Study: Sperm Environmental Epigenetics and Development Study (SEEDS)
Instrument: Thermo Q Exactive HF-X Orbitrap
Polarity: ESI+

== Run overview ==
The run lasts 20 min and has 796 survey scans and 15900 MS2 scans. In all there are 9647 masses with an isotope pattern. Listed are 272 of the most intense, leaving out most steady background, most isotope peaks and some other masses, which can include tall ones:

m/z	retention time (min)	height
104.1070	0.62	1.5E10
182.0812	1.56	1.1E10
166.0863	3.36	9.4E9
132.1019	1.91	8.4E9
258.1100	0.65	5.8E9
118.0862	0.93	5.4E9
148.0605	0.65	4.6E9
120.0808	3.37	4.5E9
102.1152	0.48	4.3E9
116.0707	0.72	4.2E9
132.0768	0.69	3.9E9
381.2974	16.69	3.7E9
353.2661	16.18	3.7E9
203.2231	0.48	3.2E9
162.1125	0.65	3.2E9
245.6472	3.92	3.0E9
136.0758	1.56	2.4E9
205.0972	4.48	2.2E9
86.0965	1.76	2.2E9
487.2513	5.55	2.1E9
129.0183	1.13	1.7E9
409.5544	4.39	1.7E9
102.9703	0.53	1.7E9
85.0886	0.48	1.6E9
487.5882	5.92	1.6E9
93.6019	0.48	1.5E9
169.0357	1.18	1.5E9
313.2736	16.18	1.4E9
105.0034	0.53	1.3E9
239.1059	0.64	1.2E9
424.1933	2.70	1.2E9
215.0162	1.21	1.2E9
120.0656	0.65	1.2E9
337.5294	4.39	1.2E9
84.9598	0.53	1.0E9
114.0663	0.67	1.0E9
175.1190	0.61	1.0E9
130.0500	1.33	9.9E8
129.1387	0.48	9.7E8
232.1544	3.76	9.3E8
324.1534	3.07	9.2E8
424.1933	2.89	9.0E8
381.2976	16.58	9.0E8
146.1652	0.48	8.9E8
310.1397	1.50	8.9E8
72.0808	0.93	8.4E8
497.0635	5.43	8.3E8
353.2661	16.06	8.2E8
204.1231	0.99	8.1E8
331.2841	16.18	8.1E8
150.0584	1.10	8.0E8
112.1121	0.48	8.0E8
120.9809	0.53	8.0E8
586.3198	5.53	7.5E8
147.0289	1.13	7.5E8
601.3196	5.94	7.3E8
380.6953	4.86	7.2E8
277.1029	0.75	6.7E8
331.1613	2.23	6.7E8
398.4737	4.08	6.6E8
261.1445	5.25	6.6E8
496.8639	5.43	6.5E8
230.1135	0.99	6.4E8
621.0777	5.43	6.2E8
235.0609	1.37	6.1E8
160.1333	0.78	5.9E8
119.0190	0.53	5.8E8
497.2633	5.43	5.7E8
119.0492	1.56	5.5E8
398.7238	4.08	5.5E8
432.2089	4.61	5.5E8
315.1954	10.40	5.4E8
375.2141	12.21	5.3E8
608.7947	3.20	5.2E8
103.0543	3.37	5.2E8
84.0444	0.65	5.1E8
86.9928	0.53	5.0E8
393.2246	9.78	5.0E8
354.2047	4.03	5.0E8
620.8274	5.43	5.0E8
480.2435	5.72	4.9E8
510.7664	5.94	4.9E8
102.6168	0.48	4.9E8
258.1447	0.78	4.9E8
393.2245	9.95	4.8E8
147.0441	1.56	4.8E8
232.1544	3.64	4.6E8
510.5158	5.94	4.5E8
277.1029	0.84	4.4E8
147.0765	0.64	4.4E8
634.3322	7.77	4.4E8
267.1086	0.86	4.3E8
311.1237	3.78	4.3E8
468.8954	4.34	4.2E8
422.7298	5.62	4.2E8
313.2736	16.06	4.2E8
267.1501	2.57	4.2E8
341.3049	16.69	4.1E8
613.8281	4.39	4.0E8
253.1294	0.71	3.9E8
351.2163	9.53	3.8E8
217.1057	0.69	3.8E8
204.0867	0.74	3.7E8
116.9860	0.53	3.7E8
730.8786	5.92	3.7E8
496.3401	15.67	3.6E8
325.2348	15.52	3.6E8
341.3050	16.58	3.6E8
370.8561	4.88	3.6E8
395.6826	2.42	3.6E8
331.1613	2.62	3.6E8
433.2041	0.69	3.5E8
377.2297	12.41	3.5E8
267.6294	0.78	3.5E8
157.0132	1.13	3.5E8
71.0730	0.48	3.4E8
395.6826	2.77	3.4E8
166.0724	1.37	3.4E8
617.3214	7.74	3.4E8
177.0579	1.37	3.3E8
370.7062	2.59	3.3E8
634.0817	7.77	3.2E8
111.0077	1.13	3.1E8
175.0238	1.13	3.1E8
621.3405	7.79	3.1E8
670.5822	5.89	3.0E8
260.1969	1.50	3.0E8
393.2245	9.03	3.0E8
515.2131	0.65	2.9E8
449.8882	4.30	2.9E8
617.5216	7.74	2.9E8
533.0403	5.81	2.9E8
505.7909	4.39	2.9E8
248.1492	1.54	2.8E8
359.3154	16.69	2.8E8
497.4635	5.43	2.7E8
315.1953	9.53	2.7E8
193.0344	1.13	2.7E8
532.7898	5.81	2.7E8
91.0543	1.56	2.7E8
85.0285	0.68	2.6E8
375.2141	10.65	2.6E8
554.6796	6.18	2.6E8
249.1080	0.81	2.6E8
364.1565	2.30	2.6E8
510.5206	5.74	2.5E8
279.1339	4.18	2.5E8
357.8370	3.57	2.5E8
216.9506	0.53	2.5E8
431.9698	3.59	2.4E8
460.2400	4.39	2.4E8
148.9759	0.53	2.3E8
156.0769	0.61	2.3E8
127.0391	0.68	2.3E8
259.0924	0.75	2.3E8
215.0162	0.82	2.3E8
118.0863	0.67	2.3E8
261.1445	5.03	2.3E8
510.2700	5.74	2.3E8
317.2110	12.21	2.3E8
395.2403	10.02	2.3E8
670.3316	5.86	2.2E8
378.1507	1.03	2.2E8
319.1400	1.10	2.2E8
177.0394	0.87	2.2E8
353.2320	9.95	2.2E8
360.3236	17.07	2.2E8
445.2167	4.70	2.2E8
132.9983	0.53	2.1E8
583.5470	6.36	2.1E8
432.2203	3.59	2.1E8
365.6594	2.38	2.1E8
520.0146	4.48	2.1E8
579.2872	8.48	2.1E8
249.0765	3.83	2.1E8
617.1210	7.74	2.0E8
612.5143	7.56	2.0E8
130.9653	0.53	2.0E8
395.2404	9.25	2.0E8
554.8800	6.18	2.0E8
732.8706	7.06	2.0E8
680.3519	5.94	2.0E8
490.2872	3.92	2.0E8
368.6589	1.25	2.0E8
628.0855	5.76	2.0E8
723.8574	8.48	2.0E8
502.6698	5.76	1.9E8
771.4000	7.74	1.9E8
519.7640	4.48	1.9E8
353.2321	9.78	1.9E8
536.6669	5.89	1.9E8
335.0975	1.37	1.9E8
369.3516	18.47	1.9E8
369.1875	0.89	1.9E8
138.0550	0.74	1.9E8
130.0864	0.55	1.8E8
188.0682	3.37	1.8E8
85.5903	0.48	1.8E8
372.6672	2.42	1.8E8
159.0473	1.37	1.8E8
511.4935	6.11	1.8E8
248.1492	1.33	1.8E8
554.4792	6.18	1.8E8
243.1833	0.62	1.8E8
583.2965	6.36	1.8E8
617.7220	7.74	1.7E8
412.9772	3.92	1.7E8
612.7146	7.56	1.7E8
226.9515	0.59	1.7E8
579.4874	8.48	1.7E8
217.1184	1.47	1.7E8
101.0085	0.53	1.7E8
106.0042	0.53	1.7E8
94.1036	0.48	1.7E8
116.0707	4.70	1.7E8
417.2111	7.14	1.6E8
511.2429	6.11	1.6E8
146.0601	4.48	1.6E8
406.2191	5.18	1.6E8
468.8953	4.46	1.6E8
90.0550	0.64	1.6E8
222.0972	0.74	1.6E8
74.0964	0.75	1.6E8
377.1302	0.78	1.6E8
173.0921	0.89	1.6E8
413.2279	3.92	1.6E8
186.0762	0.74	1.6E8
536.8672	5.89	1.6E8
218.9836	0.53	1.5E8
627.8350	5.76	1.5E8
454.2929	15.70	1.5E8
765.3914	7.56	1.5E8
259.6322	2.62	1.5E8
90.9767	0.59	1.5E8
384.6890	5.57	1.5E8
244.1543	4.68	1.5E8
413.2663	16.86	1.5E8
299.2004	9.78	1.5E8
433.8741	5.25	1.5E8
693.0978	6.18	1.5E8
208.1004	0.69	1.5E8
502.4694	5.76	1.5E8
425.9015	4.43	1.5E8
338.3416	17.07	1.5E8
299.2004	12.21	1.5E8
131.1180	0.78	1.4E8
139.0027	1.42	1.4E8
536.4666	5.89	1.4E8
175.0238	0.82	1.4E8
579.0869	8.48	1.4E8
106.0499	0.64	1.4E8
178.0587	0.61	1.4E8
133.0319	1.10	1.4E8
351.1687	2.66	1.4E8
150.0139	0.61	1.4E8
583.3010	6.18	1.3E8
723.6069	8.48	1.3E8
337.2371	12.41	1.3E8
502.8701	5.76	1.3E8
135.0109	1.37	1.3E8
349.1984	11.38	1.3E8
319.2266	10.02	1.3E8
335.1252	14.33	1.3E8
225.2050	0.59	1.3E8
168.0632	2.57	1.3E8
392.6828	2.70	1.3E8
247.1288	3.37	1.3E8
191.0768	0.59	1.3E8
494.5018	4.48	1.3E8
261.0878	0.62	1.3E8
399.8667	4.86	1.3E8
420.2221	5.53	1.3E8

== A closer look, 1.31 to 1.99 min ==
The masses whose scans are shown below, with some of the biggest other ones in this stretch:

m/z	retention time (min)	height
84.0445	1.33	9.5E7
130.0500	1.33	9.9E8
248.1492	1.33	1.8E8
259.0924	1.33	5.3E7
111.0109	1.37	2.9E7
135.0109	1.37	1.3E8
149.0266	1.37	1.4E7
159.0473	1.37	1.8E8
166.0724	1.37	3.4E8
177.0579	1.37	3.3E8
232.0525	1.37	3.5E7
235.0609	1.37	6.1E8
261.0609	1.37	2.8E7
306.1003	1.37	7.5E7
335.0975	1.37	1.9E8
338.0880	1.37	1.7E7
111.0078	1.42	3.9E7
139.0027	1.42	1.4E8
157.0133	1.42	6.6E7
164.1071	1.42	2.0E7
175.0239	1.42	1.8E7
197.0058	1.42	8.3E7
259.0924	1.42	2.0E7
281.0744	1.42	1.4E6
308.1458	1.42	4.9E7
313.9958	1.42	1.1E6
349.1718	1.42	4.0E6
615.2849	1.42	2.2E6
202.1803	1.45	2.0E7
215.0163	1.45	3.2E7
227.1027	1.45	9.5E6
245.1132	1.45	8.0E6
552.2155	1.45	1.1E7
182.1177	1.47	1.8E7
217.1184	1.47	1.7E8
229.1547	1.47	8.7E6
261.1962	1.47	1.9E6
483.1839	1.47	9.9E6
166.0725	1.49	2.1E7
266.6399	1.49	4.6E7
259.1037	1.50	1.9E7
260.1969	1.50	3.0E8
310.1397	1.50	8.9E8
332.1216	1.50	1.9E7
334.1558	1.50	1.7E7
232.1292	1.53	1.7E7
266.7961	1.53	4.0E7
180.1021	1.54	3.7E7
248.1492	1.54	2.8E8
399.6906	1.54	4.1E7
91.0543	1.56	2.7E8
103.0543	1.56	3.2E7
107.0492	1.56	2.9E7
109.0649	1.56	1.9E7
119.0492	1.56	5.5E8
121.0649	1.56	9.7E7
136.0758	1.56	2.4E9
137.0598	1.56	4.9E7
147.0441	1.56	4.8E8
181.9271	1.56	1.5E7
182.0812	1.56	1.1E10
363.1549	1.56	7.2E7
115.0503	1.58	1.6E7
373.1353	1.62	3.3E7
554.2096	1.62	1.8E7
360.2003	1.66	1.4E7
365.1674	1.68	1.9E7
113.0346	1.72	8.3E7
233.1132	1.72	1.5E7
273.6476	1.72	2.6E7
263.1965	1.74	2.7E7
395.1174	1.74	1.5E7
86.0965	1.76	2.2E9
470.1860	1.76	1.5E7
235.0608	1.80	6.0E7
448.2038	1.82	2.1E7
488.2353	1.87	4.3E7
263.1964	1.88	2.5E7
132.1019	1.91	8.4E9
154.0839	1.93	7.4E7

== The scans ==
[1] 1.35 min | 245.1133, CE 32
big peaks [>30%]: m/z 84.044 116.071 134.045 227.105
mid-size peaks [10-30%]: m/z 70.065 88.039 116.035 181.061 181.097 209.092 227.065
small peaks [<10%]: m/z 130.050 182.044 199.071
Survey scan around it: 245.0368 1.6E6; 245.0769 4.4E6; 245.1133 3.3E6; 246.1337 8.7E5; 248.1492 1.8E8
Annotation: Likely formula C10H16N2O5 ([M+H]+, ion C10H17N2O5+).
Chance of each structure for C10H16N2O5 [M+H]+: Glu-Pro, NC(CCC(=O)O)C(=O)N1CCCC1C(=O)O, p=18%; not listed, p=82%
Annotated peaks: 70.065 = C4H8N+; 84.044 = C4H6NO+; 88.039 = C3H6NO2+; 116.035 = C4H6NO3+; 116.071 = C5H10NO2+; 130.050 = C5H8NO3+; 134.045 = C4H8NO4+; 181.061 = C8H9N2O3+; 181.097 = C9H13N2O2+ loss of CH2O2 + H2O; 182.044 = C8H8NO4+; 199.071 = C8H11N2O4+ loss of C2H6O; 209.092 = C10H13N2O3+ loss of 2 H2O

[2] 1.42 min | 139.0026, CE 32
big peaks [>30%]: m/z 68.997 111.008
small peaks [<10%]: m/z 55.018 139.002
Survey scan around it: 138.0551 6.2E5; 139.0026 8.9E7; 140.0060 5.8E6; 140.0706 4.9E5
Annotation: Composition C6H3O4+; not identified further.
Chance of each structure for C6H4O5 [M+H-H2O]+: 2-hydroxy-6-oxopyran-4-carboxylic acid, O=C(O)c1cc(O)oc(=O)c1, p=5%; 4-hydroxy-6-oxopyran-3-carboxylic acid, O=C(O)c1coc(=O)cc1O, p=5%; 4-hydroxy-6-oxopyran-2-carboxylic acid, O=C(O)c1cc(O)cc(=O)o1, p=4%; not listed, p=86%
Annotated peaks: 55.018 = C3H3O+ loss of C3O3; 68.997 = C3HO2+ loss of C3H2O2; 111.008 = C5H3O3+ loss of CO; 139.002 = C6H3O4+ precursor

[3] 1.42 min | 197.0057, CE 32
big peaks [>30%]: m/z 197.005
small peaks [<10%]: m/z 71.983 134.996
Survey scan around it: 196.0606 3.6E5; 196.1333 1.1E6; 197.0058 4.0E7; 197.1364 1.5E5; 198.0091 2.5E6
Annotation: Likely formula C6H6O6 ([M+Na]+, ion C6H6NaO6+). This ion alone may not settle the call.

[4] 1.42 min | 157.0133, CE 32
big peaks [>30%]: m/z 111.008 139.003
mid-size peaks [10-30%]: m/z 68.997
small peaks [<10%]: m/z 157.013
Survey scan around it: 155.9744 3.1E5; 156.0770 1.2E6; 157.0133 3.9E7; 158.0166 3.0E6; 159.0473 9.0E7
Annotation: Likely formula C6H4O5 ([M+H]+, ion C6H5O5+).
Chance of each structure: 2-hydroxy-6-oxopyran-4-carboxylic acid, O=C(O)c1cc(O)oc(=O)c1 as [M+H]+, p=10%; Citric acid, O=C(O)CC(O)(CC(=O)O)C(=O)O as [M+H-2H2O]+, p=8%; 4-hydroxy-6-oxopyran-3-carboxylic acid, O=C(O)c1coc(=O)cc1O as [M+H]+, p=7%; not listed, p=75%
Annotated peaks: 68.997 = C3HO2+ loss of C3H4O3; 111.008 = C5H3O3+ loss of CH2O2; 157.013 = C6H5O5+ precursor

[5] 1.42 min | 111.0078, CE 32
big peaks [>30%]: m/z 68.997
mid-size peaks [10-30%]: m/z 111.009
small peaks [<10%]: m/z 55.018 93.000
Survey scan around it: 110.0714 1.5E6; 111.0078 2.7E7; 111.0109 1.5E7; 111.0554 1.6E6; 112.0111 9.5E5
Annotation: Elutes with scan 4, which has this ion among its fragments, so it may be a piece broken off in the ion source. Going by this scan only: Composition C5H3O3+; not identified further.
Annotated peaks: 68.997 = C3HO2+ loss of C2H2O; 111.009 = C5H3O3+ precursor

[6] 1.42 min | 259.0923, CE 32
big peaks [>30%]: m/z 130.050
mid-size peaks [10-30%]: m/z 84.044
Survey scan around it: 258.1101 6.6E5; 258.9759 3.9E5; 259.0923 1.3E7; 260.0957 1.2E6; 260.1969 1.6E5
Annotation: Composition C10H15N2O6+; not identified further.
Annotated peaks: 84.044 = C4H6NO+; 130.050 = C5H8NO3+

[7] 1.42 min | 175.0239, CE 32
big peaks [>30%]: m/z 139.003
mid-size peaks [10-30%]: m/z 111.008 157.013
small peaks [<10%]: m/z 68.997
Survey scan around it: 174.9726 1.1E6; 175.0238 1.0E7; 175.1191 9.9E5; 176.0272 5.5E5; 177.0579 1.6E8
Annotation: Comes out with scan 3, and the two masses fit one molecule, C6H6O6, as [M+Na]+ there and [M+H]+ here. So this ion is probably C6H7O6+.
Chance of each structure: Aconitic acid, O=C(O)C=C(CC(=O)O)C(=O)O as [M+H]+, p=44%; 3,4-dihydroxyhexa-2,4-dienedioic acid, O=C(O)C=C(O)C(O)=CC(=O)O as [M+H]+, p=18%; Citric acid, O=C(O)CC(O)(CC(=O)O)C(=O)O as [M+H-H2O]+, p=15%; 4,5,6-trihydroxycyclohexane-1,2,3-trione, O=C1C(=O)C(O)C(O)C(O)C1=O as [M+H]+, p=4%; not listed, p=19%
Annotated peaks: 68.997 = C3HO2+; 111.008 = C5H3O3+ loss of CH2O2 + H2O; 157.013 = C6H5O5+ loss of H2O

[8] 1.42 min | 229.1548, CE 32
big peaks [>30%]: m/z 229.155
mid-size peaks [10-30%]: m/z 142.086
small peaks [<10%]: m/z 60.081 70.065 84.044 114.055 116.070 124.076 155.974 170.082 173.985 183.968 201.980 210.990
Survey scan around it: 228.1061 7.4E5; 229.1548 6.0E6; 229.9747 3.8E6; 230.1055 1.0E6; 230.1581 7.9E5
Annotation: Best ion formula, uncertain: C11H21N2O3+.
Annotated peaks: 60.081 = C3H10N+; 70.065 = C4H8N+; 84.044 = C4H6NO+; 114.055 = C5H8NO2+; 116.070 = C5H10NO2+; 124.076 = C7H10NO+; 142.086 = C7H12NO2+ loss of C4H9NO; 170.082 = C8H12NO3+ loss of C3H9N; 229.155 = C11H21N2O3+ precursor

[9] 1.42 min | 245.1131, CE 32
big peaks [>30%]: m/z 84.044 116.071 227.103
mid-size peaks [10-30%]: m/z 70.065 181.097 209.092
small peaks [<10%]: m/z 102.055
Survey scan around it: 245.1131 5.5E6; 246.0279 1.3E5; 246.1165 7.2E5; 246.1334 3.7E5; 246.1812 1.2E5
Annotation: Tentatively Glu-Pro, NC(CCC(=O)O)C(=O)N1CCCC1C(=O)O or a related isomer (C10H16N2O5, [M+H]+).
Annotated peaks: 70.065 = C4H8N+; 84.044 = C4H6NO+; 102.055 = C4H8NO2+; 116.071 = C5H10NO2+; 181.097 = C9H13N2O2+ loss of CH2O2 + H2O; 209.092 = C10H13N2O3+ loss of 2 H2O; 227.103 = C10H15N2O4+ loss of H2O

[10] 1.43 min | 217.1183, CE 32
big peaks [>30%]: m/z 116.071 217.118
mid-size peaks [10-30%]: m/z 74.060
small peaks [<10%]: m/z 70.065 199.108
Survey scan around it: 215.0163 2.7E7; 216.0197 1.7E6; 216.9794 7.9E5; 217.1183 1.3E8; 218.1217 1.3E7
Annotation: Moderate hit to H-thr-pro-oh, CC(O)C(N)C(=O)N1CCCC1C(=O)O; C9H16N2O4 as [M+H]+. The formula is firmer than the structure.
Annotated peaks: 70.065 = C4H8N+; 74.060 = C3H8NO+; 116.071 = C5H10NO2+; 199.108 = C9H15N2O3+ loss of H2O; 217.118 = C9H17N2O4+ precursor

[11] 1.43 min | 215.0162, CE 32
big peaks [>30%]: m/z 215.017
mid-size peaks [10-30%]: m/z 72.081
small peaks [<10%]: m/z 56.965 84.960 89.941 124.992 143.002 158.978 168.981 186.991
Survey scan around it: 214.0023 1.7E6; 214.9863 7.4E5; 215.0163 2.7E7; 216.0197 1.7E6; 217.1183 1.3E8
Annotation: Composition C6H8NaO7+; not identified further. This ion alone may not settle the call.

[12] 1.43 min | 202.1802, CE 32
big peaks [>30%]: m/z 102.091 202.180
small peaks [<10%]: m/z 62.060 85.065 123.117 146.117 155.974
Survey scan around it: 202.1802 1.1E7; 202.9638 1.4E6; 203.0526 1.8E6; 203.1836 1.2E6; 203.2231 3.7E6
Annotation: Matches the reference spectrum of 4-Hydroxy-1-(2-hydroxyethyl)-2,2,6,6-tetramethylpiperidine. Formula C11H23NO2, ion [M+H]+, structure CC1(C)CC(O)CC(C)(C)N1CCO. Stereochemistry is not determined.
Annotated peaks: 62.060 = C2H8NO+; 85.065 = C5H9O+; 102.091 = C5H12NO+; 123.117 = C9H15+; 146.117 = C7H16NO2+ loss of C4H8; 202.180 = C11H24NO2+ precursor

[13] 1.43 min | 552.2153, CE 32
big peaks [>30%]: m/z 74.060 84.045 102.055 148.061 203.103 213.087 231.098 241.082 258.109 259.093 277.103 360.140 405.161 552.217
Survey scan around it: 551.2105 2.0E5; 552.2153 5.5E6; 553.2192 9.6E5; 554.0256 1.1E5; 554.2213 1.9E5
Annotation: Likely formula C20H33N5O13 ([M+H]+, ion C20H34N5O13+). Likely class: Polypeptides.
Chance of each structure for C20H33N5O13 [M+H]+: CC(O)C(NC(=O)C(CO)NC(=O)C(N)CO)C(=O)NC(CCC(=O)O)C(=O)NC(CCC(=O)O)C(=O)O (in silico), p=10%; not listed, p=90%
Annotated peaks: 74.060 = C3H8NO+; 84.045 = C4H6NO+; 102.055 = C4H8NO2+; 148.061 = C5H10NO4+; 203.103 = C8H15N2O4+; 213.087 = C9H13N2O4+; 231.098 = C9H15N2O5+; 241.082 = C10H13N2O5+; 258.109 = C10H16N3O5+; 259.093 = C10H15N2O6+; 277.103 = C10H17N2O7+; 360.140 = C14H22N3O8+; 552.217 = C20H34N5O13+ precursor

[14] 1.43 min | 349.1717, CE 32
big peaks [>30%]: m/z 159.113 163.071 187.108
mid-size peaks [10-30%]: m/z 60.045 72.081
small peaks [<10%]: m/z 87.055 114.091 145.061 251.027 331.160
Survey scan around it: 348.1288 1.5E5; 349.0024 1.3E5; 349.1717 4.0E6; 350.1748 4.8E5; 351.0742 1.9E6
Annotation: Likely formula C13H24N4O7 ([M+H]+, ion C13H25N4O7+).
Chance of each structure for C13H24N4O7 [M+H]+: CC(C)C(NC(=O)C(N)CO)C(=O)NC(CO)C(=O)NCC(=O)O (in silico), p=20%; not listed, p=80%
Annotated peaks: 60.045 = C2H6NO+; 72.081 = C4H10N+; 87.055 = C3H7N2O+; 114.091 = C6H12NO+; 145.061 = C5H9N2O3+; 159.113 = C7H15N2O2+; 163.071 = C5H11N2O4+; 187.108 = C8H15N2O3+

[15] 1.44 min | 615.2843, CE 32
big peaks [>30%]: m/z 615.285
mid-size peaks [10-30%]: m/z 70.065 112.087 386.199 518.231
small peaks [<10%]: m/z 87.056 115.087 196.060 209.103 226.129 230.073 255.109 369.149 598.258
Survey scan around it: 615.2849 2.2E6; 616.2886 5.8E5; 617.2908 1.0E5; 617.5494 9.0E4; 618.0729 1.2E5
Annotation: Likely formula C23H38N10O10 ([M+H]+, ion C23H39N10O10+). Likely class: Polypeptides.
Chance of each structure for C23H38N10O10 [M+H]+: NCC(=O)NC(CCCN=C(N)N)C(=O)NCC(=O)NC(CC(=O)O)C(=O)NC(CC(N)=O)C(=O)N1CCCC1C(=O)O, p=14%; N=C(N)NCCCC(NC(=O)C(N)CC(N)=O)C(=O)NC(CC(=O)O)C(=O)NC(CC(N)=O)C(=O)N1CCCC1C(=O)O (in silico), p=13%; not listed, p=73%
Annotated peaks: 70.065 = C4H8N+; 87.056 = C3H7N2O+; 112.087 = C5H10N3+; 115.087 = C5H11N2O+; 196.060 = C9H10NO4+; 255.109 = C10H15N4O4+; 369.149 = C9H21N8O8+; 386.199 = C11H28N7O8+; 518.231 = C18H32N9O9+ loss of C5H7NO; 598.258 = C23H36N9O10+ loss of NH3; 615.285 = C23H39N10O10+ precursor

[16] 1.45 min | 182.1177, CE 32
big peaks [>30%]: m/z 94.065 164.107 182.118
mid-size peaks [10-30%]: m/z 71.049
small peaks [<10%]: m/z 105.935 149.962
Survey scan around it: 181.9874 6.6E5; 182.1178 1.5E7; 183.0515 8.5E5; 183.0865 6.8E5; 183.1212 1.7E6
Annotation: Composition C10H16NO2+; not identified further.
Chance of each structure for C10H15NO2 [M+H]+: 2-anilino-2-methylpropane-1,3-diol, CC(CO)(CO)Nc1ccccc1, p=46%; Bipolamine B, Cc1ccc2n1C(C)C(O)C(O)C2, p=5%; not listed, p=49%
Annotated peaks: 71.049 = C4H7O+; 94.065 = C6H8N+ loss of C4H8O2; 164.107 = C10H14NO+ loss of H2O; 182.118 = C10H16NO2+ precursor

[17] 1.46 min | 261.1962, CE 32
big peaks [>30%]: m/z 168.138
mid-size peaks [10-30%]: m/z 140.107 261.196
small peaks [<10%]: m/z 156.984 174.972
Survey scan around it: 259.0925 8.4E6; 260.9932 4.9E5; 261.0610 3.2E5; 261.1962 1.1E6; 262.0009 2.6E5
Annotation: Best ion formula, uncertain: C16H25N2O+.
Annotated peaks: 140.107 = C8H14NO+; 168.138 = C10H18NO+ loss of C6H7N; 261.196 = C16H25N2O+ precursor

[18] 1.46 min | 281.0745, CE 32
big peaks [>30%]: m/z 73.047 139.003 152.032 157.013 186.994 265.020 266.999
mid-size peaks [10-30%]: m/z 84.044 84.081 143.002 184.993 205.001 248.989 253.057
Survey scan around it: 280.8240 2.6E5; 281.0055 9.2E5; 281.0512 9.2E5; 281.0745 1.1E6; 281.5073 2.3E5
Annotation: Reads as siloxane background ion. A better scan would help confirm this. The spectrum may be mixed.

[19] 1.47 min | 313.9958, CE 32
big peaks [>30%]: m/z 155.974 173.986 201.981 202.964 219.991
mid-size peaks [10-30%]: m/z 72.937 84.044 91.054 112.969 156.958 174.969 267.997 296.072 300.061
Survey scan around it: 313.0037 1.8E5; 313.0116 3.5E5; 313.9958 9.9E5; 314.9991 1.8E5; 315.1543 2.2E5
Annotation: Low-mass fragments fit 84.044 C4H6NO+.

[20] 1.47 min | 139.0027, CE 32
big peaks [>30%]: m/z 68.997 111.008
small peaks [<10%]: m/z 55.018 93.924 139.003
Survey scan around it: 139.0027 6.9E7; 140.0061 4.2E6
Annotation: Appears at about the same time as scan 4, and the two masses fit one molecule, C6H4O5, as [M+H]+ there and [M+H-H2O]+ here. That would make the ion C6H3O4+.
Chance of each structure for C6H4O5 [M+H-H2O]+: 2-hydroxy-6-oxopyran-4-carboxylic acid, O=C(O)c1cc(O)oc(=O)c1, p=5%; 4-hydroxy-6-oxopyran-3-carboxylic acid, O=C(O)c1coc(=O)cc1O, p=5%; 4-hydroxy-6-oxopyran-2-carboxylic acid, O=C(O)c1cc(O)cc(=O)o1, p=4%; not listed, p=86%
Annotated peaks: 55.018 = C3H3O+ loss of C3O3; 68.997 = C3HO2+ loss of C3H2O2; 111.008 = C5H3O3+ loss of CO; 139.003 = C6H3O4+ precursor

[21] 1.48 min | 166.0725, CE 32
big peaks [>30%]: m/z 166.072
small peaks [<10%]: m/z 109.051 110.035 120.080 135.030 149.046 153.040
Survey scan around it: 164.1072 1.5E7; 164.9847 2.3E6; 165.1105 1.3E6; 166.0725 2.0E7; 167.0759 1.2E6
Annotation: Composition C6H8N5O+; not identified further.
Annotated peaks: 109.051 = C4H5N4+ loss of C2H3NO; 110.035 = C4H4N3O+ loss of C2H4N2; 135.030 = C5H3N4O+ loss of CH5N; 149.046 = C6H5N4O+ loss of NH3; 166.072 = C6H8N5O+ precursor

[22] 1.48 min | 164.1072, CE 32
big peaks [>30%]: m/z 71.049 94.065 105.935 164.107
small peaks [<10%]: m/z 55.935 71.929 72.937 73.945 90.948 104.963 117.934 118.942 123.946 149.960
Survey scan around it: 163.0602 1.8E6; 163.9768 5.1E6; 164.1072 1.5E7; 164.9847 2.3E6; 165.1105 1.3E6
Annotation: Comes out with scan 16, whose fragments include this mass, so it may be a piece broken off in the ion source. From this scan alone: Likely formula C10H13NO ([M+H]+, ion C10H14NO+).
Annotated peaks: 71.049 = C4H7O+ loss of C6H7N; 94.065 = C6H8N+ loss of C4H6O; 164.107 = C10H14NO+ precursor

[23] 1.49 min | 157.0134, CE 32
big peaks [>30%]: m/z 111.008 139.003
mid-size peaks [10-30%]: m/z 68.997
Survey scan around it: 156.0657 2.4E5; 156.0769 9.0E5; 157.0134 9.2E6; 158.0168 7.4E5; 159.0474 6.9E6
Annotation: Likely formula C6H4O5 ([M+H]+, ion C6H5O5+).
Chance of each structure: 2-hydroxy-6-oxopyran-4-carboxylic acid, O=C(O)c1cc(O)oc(=O)c1 as [M+H]+, p=10%; Citric acid, O=C(O)CC(O)(CC(=O)O)C(=O)O as [M+H-2H2O]+, p=8%; 4-hydroxy-6-oxopyran-3-carboxylic acid, O=C(O)c1coc(=O)cc1O as [M+H]+, p=7%; not listed, p=75%
Annotated peaks: 68.997 = C3HO2+ loss of C3H4O3; 111.008 = C5H3O3+ loss of CH2O2

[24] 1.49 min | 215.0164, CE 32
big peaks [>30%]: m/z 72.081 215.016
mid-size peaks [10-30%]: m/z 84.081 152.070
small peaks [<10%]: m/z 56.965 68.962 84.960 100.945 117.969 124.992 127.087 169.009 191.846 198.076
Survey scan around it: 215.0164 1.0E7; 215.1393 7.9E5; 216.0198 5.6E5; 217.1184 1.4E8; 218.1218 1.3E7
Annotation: No confident match or formula.

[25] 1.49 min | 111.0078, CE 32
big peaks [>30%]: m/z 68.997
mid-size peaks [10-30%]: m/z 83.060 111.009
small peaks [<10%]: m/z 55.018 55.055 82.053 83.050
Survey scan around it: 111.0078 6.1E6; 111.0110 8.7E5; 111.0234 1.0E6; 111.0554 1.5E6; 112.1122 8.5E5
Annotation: Elutes with scan 4, whose fragments include this mass, so it may be a piece broken off in the ion source. Without that clue: Composition C5H3O3+; not identified further. Possibly formed in the source.
Annotated peaks: 55.018 = C3H3O+ loss of C2O2; 68.997 = C3HO2+ loss of C2H2O; 111.009 = C5H3O3+ precursor

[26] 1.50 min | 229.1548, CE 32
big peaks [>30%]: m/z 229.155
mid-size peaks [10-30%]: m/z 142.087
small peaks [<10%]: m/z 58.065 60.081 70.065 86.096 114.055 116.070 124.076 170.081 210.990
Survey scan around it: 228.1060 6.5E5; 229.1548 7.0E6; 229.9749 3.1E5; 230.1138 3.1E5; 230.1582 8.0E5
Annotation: Likely Tmap, CC(C(=O)N1CCCC1C(=O)[O-])[N+](C)(C)C (C11H21N2O3, [M]+).
Chance of each structure for C11H20N2O3 [M]+: Tmap, CC(C(=O)N1CCCC1C(=O)[O-])[N+](C)(C)C, p=70%; not listed, p=30%
Annotated peaks: 58.065 = C3H8N+; 60.081 = C3H10N+ protonated trimethylamine; 70.065 = C4H8N+ pyrrolinium (proline/pyrrolidine immonium); 86.096 = C5H12N+; 114.055 = C5H8NO2+; 116.070 = C5H10NO2+; 124.076 = C7H10NO+; 142.087 = C7H12NO2+ loss of C4H9NO; 170.081 = C8H12NO3+ loss of C3H9N; 229.155 = C11H21N2O3+ precursor

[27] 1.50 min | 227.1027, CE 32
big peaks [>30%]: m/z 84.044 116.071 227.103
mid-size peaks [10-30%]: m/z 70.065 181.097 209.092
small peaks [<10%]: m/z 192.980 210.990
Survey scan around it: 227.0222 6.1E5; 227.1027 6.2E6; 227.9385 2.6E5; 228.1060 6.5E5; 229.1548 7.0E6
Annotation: Comes out with scan 9, and together they fit one molecule, C10H16N2O5, as [M+H]+ there and [M+H-H2O]+ here. Going by this scan only: C10H14N2O4, seen as [M+H]+. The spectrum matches PyroGlu-Pro, O=C1CCC(C(=O)N2CCCC2C(=O)O)N1 (MSI level 2). Isomers are not excluded.
Annotated peaks: 70.065 = C4H8N+ pyrrolinium (proline/pyrrolidine immonium); 84.044 = C4H6NO+ (*C1CCC(=O)N1); 116.071 = C5H10NO2+; 181.097 = C9H13N2O2+ loss of CH2O2; 209.092 = C10H13N2O3+ loss of H2O; 227.103 = C10H15N2O4+ precursor

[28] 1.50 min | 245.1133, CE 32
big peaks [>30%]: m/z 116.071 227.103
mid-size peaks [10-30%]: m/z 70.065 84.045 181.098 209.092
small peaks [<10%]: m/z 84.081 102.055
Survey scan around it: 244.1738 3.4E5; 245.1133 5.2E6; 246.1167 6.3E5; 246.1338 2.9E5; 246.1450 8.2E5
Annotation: Tentatively Glu-Pro, NC(CCC(=O)O)C(=O)N1CCCC1C(=O)O or a related isomer (C10H16N2O5, [M+H]+).
Annotated peaks: 70.065 = C4H8N+; 84.045 = C4H6NO+; 84.081 = C5H10N+; 102.055 = C4H8NO2+; 116.071 = C5H10NO2+; 181.098 = C9H13N2O2+ loss of CH2O2 + H2O; 209.092 = C10H13N2O3+ loss of 2 H2O; 227.103 = C10H15N2O4+ loss of H2O

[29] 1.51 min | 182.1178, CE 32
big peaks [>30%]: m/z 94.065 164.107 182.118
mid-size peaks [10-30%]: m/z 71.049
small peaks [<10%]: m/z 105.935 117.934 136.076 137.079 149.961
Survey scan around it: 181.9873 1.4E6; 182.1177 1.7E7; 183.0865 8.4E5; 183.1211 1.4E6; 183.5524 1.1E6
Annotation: Composition C10H16NO2+; not identified further.
Chance of each structure for C10H15NO2 [M+H]+: 2-anilino-2-methylpropane-1,3-diol, CC(CO)(CO)Nc1ccccc1, p=46%; Bipolamine B, Cc1ccc2n1C(C)C(O)C(O)C2, p=5%; not listed, p=49%
Annotated peaks: 71.049 = C4H7O+; 94.065 = C6H8N+ loss of C4H8O2; 136.076 = C8H10NO+ loss of C2H6O; 164.107 = C10H14NO+ loss of H2O; 182.118 = C10H16NO2+ precursor

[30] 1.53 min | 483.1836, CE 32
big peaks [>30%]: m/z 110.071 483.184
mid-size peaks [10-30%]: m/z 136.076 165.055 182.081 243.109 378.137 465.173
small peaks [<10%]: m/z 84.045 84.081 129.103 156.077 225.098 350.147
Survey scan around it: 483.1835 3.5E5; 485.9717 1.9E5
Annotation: Losses from the precursor: H2O to 465.173. Low-mass fragments fit 156.077 C6H10N3O2+, 136.076 C8H10NO+, 129.103 C6H13N2O+, 110.071 C5H8N3+, 84.081 C5H10N+, 84.045 C4H6NO+. Commonly read as 136.076 (tyrosine immonium), 110.071 (histidine immonium), though other structures fit. Candidate ion formulas, none certain: C19H27N6O9+ 0.30.

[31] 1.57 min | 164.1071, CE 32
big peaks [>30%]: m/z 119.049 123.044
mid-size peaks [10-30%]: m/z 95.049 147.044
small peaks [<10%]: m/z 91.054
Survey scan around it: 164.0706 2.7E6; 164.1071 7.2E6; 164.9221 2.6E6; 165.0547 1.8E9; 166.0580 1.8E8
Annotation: Elutes with scan 16, whose fragments include this mass, so it may be a piece formed before the scan. Without that clue: Best ion formula, uncertain: C10H14NO+. Much of the strong signal is not assigned to this ion.

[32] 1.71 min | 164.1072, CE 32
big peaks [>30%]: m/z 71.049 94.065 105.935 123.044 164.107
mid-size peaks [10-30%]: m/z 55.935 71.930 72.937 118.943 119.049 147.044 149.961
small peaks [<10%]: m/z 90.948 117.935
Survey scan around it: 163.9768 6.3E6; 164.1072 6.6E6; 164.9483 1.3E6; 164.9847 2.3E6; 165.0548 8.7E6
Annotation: This mass peaks at the same time as that of scan 16, whose fragments include this mass, so it may be a piece broken off in the ion source. From this scan alone: Likely formula C10H13NO ([M+H]+, ion C10H14NO+). The spectrum may be mixed.

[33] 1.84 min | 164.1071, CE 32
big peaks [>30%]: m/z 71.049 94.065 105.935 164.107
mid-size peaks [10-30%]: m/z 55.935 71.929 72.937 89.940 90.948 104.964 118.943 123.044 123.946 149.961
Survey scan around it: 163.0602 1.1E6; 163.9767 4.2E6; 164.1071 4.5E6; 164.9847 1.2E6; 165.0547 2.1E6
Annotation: This mass peaks at the same time as that of scan 16, which has this ion among its fragments, so it may be a piece formed before the scan. From this scan alone: Likely formula C10H13NO ([M+H]+, ion C10H14NO+). Much of the strong signal is not assigned to this ion. The spectrum may be mixed.

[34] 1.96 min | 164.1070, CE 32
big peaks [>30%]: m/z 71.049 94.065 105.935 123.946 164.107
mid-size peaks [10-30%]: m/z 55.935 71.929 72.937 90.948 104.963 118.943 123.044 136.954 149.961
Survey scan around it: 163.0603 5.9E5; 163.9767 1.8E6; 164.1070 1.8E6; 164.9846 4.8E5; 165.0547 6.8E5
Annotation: This mass peaks at the same time as that of scan 16, which has this ion among its fragments, so it may be a piece formed before the scan. From this scan alone: Likely formula C10H13NO ([M+H]+, ion C10H14NO+). Much of the strong signal is not assigned to this ion. The spectrum may be mixed.

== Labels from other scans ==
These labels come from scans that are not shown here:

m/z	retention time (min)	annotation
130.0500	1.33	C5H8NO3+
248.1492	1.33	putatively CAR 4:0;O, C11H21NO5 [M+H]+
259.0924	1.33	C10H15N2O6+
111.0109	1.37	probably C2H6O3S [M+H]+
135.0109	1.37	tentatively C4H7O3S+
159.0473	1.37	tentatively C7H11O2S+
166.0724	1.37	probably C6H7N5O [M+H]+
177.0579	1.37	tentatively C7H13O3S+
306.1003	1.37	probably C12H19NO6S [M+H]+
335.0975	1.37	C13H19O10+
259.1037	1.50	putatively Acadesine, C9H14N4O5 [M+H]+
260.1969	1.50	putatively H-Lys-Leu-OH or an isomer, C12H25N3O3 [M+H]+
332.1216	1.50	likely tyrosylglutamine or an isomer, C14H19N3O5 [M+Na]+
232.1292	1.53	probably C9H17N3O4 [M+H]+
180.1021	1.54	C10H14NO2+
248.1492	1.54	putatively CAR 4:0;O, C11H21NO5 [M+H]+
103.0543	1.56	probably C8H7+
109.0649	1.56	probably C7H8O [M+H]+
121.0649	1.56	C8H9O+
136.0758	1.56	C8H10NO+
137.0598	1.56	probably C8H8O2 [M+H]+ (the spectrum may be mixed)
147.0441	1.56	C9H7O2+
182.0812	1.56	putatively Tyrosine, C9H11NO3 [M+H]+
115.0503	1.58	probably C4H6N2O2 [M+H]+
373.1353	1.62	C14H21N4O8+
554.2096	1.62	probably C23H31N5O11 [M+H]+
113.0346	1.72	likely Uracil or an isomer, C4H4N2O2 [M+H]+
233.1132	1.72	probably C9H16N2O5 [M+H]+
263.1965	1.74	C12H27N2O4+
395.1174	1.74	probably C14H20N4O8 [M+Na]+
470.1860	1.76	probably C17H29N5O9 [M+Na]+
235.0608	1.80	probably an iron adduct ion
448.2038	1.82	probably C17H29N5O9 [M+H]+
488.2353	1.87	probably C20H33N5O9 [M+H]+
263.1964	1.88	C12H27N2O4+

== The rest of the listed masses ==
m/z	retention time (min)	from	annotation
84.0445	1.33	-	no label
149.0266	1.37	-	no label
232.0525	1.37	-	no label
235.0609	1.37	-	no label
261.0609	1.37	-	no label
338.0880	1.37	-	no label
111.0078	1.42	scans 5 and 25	C5H3O3+
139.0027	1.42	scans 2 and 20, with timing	probably [M+H-2H2O]+ of the molecule that gives 175.0239 (C6H6O6)
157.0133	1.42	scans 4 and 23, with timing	probably [M+H-H2O]+ of the molecule that gives 175.0239 (C6H6O6)
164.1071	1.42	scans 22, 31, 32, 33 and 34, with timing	C10H14NO+, probably an in-source fragment of the molecule that gives 182.1177 (C10H16NO2+)
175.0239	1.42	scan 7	probably C6H6O6 [M+H]+
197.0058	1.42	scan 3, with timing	probably [M+Na]+ of the molecule that gives 175.0239 (C6H6O6)
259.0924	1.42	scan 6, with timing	C10H15N2O6+, probably an in-source fragment of the molecule that gives 552.2155 (C20H33N5O13)
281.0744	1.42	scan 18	probably a siloxane background ion
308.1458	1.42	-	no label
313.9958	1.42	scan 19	no label
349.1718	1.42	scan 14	probably C13H24N4O7 [M+H]+
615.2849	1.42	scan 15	probably C23H38N10O10 [M+H]+
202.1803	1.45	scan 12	putatively 4-Hydroxy-1-(2-hydroxyethyl)-2,2,6,6-tetramethylpiperidine, C11H23NO2 [M+H]+, usually a lab contaminant
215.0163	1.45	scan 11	probably C6H8NaO7+
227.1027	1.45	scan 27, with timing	putatively PyroGlu-Pro, C10H14N2O4 [M+H]+, though it may just be [M+H-H2O]+ of the molecule that gives 245.1132 (tentatively Glu-Pro or an isomer)
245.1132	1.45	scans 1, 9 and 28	tentatively Glu-Pro or an isomer, C10H16N2O5 [M+H]+
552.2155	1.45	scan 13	probably C20H33N5O13 [M+H]+
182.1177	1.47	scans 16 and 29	C10H16NO2+
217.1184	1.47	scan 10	tentatively H-thr-pro-oh or an isomer, C9H16N2O4 [M+H]+
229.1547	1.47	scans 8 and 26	likely Tmap, C11H21N2O3 [M]+
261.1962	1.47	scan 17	tentatively C16H25N2O+
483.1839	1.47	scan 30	no label
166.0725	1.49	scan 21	C6H8N5O+
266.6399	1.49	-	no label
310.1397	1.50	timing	probably [M+H]+ of the molecule that gives 332.1216 (likely tyrosylglutamine or an isomer)
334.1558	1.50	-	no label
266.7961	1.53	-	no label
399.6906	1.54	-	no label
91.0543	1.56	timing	probably [M+H-H2O]+ of the molecule that gives 109.0649 (C7H8O)
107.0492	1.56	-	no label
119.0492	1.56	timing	probably [M+H-H2O]+ of the molecule that gives 137.0598 (C8H8O2)
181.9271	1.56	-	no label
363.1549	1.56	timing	probably [2M+H]+ of the molecule that gives 182.0812 (putatively Tyrosine)
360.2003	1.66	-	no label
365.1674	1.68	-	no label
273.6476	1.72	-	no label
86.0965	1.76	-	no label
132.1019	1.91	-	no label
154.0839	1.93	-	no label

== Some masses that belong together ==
- At 1.42 min, 4 masses probably come from one molecule, C6H6O6: 175.0239 [M+H]+, 197.0058 [M+Na]+, 157.0133 [M+H-H2O]+ and 139.0027 [M+H-2H2O]+.
- At 1.45 min, 2 masses probably come from one molecule, C20H33N5O13: 552.2155 [M+H]+ and 259.0924 fragment.
- At 1.50 min, 2 masses probably come from one molecule, likely tyrosylglutamine or an isomer (C14H19N3O5): 332.1216 [M+Na]+ and 310.1397 [M+H]+.
- At 1.56 min, 2 masses probably come from one molecule, putatively Tyrosine (C9H11NO3): 182.0812 [M+H]+ and 363.1549 [2M+H]+.
- At 1.56 min, 2 masses probably come from one molecule, C8H8O2: 137.0598 [M+H]+ and 119.0492 [M+H-H2O]+.
- At 1.56 min, 2 masses probably come from one molecule, C7H8O: 109.0649 [M+H]+ and 91.0543 [M+H-H2O]+.